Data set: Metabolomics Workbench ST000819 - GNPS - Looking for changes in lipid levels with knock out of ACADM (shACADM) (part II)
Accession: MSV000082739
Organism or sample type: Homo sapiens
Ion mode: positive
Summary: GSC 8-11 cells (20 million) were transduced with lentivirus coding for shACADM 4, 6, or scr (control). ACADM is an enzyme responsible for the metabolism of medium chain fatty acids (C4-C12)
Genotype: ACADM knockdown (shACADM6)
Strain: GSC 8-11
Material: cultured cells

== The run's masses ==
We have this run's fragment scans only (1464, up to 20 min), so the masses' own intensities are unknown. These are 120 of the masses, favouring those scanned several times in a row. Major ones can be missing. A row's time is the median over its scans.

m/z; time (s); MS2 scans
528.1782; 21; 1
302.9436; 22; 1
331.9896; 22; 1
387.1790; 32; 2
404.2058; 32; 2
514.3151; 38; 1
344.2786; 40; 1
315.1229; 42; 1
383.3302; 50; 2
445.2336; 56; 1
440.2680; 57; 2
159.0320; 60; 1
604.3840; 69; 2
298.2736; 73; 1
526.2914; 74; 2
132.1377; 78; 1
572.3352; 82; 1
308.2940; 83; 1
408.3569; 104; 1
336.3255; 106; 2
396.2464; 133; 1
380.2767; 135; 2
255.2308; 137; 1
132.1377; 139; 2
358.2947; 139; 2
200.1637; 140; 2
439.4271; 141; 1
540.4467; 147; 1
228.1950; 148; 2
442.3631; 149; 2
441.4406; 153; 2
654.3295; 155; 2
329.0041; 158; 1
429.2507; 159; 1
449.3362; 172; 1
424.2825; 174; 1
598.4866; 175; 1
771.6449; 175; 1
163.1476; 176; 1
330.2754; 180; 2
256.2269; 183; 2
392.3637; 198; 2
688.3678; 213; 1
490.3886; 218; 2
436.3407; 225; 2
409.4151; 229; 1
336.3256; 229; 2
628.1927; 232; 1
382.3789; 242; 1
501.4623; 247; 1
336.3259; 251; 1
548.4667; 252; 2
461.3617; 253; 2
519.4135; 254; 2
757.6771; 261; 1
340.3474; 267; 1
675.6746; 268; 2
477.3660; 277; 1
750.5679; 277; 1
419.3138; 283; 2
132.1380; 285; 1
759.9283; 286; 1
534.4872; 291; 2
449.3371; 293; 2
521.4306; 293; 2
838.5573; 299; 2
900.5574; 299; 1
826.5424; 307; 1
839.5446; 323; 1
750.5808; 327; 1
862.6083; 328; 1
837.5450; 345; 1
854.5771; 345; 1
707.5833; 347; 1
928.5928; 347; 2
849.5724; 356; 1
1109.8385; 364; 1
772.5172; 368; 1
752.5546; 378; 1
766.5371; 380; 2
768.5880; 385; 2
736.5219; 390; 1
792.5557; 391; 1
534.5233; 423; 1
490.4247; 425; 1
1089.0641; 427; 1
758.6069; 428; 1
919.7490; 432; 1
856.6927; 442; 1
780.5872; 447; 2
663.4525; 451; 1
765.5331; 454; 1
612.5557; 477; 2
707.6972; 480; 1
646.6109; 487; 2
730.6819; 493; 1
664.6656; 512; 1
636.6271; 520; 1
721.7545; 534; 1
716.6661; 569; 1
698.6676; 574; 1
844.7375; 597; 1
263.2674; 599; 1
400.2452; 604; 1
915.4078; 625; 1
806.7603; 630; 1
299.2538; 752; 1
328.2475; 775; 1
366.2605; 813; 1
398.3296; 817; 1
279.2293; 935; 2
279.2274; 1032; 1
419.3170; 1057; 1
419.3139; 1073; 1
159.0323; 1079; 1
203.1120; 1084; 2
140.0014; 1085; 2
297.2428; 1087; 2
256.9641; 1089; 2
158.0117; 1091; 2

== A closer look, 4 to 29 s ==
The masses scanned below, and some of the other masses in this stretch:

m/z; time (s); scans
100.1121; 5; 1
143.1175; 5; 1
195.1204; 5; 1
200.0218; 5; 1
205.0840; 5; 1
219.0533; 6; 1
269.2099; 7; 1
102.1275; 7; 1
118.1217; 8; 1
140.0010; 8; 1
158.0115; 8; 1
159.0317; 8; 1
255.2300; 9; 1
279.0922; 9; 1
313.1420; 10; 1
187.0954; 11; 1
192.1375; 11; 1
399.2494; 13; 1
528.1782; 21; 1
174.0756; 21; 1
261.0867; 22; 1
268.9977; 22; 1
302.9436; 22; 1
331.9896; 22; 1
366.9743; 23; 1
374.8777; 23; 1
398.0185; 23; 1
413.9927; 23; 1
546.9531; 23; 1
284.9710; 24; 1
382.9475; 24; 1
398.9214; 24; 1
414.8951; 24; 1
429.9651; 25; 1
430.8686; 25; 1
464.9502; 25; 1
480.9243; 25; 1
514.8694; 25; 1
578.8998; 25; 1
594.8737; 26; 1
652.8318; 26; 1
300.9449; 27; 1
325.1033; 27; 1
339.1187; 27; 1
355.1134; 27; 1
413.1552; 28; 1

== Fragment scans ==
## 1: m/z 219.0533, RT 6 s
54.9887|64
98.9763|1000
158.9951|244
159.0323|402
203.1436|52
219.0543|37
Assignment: Reads as metal adduct ion. Estimated probability 0.60.

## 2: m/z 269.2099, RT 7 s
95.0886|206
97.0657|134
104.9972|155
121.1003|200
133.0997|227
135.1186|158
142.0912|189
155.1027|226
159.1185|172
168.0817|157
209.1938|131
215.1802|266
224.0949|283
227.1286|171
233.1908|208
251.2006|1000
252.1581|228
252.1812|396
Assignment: Losses from the precursor: H2O to 251.2006.

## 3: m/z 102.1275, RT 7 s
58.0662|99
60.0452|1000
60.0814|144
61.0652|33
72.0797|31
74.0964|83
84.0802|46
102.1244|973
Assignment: Losses from the precursor: C3H6 to 60.0814. Small ions: 74.0964 C4H12N+, 60.0814 C3H10N+.

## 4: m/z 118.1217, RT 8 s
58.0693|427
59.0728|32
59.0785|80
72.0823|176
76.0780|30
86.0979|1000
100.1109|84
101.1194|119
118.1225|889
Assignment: Tentative composition C6H16NO+. Another ion of the same compound would help confirm this.

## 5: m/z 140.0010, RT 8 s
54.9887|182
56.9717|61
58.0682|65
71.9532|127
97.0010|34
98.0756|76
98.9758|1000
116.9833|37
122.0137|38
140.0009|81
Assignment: Reads as inorganic or metal-containing ion. Estimated probability 0.80.

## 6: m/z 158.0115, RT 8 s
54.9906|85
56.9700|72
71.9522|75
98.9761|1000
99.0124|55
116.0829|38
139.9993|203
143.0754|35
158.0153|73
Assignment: Reads as inorganic or metal-containing ion. Estimated probability 0.80.

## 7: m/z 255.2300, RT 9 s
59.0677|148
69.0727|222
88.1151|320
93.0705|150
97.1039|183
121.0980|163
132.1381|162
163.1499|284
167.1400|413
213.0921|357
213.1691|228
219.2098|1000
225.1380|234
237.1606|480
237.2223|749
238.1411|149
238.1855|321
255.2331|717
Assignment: Losses from the precursor: 2 H2O to 219.2098.

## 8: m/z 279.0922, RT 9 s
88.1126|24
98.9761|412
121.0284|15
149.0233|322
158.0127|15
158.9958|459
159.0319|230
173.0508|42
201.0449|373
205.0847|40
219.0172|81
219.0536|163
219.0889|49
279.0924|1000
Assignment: The ion is C18H16OP+. Much of the strong signal is not assigned to this ion.

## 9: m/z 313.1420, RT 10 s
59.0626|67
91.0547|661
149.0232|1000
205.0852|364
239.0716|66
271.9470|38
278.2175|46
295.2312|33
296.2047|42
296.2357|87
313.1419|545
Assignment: Tentative composition C19H21O4+. The call may need more than this one scan. Estimated probability 0.62.
Possible structures for C19H20O4 [M+H]+ (probability): Benzyl butyl phthalate, CCCCOC(=O)c1ccccc1C(=O)OCc1ccccc1 (0.48) | something else (0.52)
Peak assignments: 91.0547 = C7H7+ | 149.0232 = C8H5O3+ | 205.0852 = C12H13O3+ | 239.0716 = C15H11O3+ loss of C4H10O | 313.1419 = C19H21O4+ precursor

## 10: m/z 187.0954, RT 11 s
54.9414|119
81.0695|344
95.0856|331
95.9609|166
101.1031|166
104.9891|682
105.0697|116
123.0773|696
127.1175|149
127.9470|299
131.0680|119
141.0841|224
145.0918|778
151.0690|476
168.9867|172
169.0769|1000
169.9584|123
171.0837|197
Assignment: Tentative composition C9H15O4+. A better scan would help confirm this.

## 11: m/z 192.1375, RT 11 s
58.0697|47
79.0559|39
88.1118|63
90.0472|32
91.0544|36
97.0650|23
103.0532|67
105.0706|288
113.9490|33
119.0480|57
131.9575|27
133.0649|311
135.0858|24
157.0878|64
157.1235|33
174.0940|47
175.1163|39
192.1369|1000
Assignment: Ion C12H18NO+, likely [M+H]+ of C12H17NO; structure open. Estimated probability 0.89.
Peak assignments: 88.1118 = C5H14N+ | 90.0472 = C7H6+• | 91.0544 = C7H7+ | 97.0650 = C6H9O+ loss of C6H9N | 103.0532 = C8H7+ loss of C4H11NO | 105.0706 = C8H9+ loss of C4H9NO | 119.0480 = C8H7O+ loss of C4H11N | 133.0649 = C9H9O+ loss of C3H9N | 192.1369 = C12H18NO+ precursor

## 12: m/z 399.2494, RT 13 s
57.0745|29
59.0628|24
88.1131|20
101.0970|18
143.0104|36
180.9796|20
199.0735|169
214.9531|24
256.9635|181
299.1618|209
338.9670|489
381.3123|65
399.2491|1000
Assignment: Tentative composition C18H40O7P+.

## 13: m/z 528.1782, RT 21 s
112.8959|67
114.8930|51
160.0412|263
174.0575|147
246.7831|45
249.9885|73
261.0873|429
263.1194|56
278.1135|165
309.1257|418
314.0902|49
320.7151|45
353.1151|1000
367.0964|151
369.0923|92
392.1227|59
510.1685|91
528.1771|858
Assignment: Ion C26H30N3O7S+, likely [M+H]+ of C26H29N3O7S; structure open. A better scan would help confirm this. Estimated probability 0.88.
Possible structures for C26H29N3O7S [M+H]+ (probability): CC1(C)SC(C(NC(=O)Cc2ccccc2)C(=O)O)N(C(=O)CNC(=O)Cc2ccccc2)C1C(=O)O (0.15) | something else (0.85)
Peak assignments: 174.0575 = C7H12NO2S+ | 261.0873 = C13H13N2O4+ | 278.1135 = C13H16N3O4+ | 314.0902 = C19H12N3O2+ | 510.1685 = C26H28N3O6S+ loss of H2O | 528.1771 = C26H30N3O7S+ precursor

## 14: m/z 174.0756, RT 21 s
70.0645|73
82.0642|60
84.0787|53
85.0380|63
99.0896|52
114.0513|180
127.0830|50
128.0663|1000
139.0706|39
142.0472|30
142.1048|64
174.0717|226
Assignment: Tentative composition C7H12NO4+. Another ion of the same compound would help confirm this.

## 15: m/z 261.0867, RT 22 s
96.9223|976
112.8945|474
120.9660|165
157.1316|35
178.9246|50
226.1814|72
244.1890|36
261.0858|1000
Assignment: Reads as inorganic or metal-containing ion. Estimated probability 0.80.

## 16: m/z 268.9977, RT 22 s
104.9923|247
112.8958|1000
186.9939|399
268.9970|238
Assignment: Reads as salt cluster ion (C6H9O6Na4+). Estimated probability 0.89.

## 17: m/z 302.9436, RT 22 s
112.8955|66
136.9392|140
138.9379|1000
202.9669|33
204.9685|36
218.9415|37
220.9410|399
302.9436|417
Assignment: Reads as inorganic or metal-containing ion. Estimated probability 0.80.

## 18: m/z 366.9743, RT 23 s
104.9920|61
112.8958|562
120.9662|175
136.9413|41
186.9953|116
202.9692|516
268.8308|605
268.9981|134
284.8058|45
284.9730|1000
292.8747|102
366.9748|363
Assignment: Reads as inorganic or metal-containing ion. Estimated probability 0.80.

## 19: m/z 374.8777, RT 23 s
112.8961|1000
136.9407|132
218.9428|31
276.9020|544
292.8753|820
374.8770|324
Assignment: Reads as inorganic or metal-containing ion. Estimated probability 0.80.

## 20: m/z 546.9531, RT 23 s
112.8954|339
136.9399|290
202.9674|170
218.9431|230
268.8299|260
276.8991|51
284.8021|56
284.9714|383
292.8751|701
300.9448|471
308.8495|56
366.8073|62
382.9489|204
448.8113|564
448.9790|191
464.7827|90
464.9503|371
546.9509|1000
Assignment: Reads as inorganic or metal-containing ion. Estimated probability 0.80.

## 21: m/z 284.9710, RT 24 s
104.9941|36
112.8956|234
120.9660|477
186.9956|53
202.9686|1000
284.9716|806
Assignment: Reads as inorganic or metal-containing ion. Estimated probability 0.80.

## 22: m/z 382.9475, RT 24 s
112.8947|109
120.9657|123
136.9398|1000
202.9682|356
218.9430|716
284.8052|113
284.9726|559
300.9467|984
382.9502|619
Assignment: Reads as inorganic or metal-containing ion. Estimated probability 0.80.

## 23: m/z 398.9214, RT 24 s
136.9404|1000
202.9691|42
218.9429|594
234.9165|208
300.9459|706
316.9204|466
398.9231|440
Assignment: Reads as inorganic or metal-containing ion. Estimated probability 0.80.

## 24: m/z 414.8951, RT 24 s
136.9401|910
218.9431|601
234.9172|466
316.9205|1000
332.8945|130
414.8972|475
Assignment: Reads as inorganic or metal-containing ion. Estimated probability 0.80.

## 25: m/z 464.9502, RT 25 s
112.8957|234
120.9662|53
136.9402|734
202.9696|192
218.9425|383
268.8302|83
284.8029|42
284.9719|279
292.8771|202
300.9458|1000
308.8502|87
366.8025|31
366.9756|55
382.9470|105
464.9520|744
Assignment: Reads as inorganic or metal-containing ion. Estimated probability 0.80.

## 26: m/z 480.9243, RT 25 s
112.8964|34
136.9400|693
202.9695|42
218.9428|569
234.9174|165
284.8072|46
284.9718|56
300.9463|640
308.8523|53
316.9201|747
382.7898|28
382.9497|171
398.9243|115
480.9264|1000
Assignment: Reads as inorganic or metal-containing ion. Estimated probability 0.80.

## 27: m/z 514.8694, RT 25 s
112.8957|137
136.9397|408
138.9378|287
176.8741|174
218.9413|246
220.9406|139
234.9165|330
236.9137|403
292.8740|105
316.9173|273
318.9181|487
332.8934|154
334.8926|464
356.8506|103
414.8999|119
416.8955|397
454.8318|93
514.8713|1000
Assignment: Reads as inorganic or metal-containing ion. Estimated probability 0.80.

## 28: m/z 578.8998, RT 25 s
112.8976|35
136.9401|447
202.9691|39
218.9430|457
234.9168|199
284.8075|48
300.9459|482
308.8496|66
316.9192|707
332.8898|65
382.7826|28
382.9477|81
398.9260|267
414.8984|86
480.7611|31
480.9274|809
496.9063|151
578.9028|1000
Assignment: Reads as inorganic or metal-containing ion. Estimated probability 0.80.

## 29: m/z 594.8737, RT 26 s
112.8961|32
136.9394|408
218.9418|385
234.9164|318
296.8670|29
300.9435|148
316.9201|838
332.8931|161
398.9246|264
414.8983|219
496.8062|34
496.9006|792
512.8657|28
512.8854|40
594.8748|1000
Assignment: Reads as inorganic or metal-containing ion. Estimated probability 0.80.

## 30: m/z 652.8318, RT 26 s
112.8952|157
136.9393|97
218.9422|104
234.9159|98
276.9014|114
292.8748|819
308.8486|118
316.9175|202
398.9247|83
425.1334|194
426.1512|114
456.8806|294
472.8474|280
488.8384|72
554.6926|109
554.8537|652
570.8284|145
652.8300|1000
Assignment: Reads as inorganic or metal-containing ion. Estimated probability 0.80.

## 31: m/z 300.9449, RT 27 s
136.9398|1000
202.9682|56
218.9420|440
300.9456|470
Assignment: Reads as inorganic or metal-containing ion. Estimated probability 0.80.

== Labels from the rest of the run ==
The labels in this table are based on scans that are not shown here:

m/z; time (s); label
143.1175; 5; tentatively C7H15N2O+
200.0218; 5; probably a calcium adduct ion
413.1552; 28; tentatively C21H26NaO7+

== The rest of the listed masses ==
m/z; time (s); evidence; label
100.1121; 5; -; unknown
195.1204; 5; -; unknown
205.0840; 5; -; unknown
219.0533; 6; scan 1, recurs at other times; probably a metal adduct ion (perhaps background, or a peak's tail)
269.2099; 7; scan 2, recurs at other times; unknown (perhaps background, or a peak's tail)
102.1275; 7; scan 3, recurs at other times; unknown (perhaps background, or a peak's tail)
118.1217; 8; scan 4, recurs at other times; tentatively C6H16NO+ (perhaps background, or a peak's tail)
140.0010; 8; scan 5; probably an inorganic or metal-containing ion
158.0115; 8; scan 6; probably an inorganic or metal-containing ion
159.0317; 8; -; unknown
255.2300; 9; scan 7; unknown
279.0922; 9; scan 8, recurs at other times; probably C18H16OP+ (the spectrum may be mixed) (perhaps background, or a peak's tail)
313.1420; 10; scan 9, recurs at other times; tentatively C19H21O4+ (perhaps background, or a peak's tail)
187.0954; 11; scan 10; tentatively C9H15O4+
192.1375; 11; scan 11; probably C12H17NO [M+H]+
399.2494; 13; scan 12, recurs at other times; tentatively C18H40O7P+ (perhaps background, or a peak's tail)
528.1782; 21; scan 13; probably C26H29N3O7S [M+H]+
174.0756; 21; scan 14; tentatively C7H12NO4+
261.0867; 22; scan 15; probably an inorganic or metal-containing ion
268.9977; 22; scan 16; probably a salt cluster ion
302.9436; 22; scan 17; probably an inorganic or metal-containing ion
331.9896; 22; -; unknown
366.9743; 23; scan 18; probably an inorganic or metal-containing ion
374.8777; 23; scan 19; probably an inorganic or metal-containing ion
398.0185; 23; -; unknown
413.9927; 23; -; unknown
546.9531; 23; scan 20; probably an inorganic or metal-containing ion
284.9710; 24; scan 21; probably an inorganic or metal-containing ion
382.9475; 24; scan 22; probably an inorganic or metal-containing ion
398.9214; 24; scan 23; probably an inorganic or metal-containing ion
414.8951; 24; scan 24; probably an inorganic or metal-containing ion
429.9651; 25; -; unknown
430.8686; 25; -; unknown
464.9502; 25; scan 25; probably an inorganic or metal-containing ion
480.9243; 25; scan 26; probably an inorganic or metal-containing ion
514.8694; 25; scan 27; probably an inorganic or metal-containing ion
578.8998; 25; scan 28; probably an inorganic or metal-containing ion
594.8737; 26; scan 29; probably an inorganic or metal-containing ion
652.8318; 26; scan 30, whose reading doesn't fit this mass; unknown
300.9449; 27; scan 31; probably an inorganic or metal-containing ion
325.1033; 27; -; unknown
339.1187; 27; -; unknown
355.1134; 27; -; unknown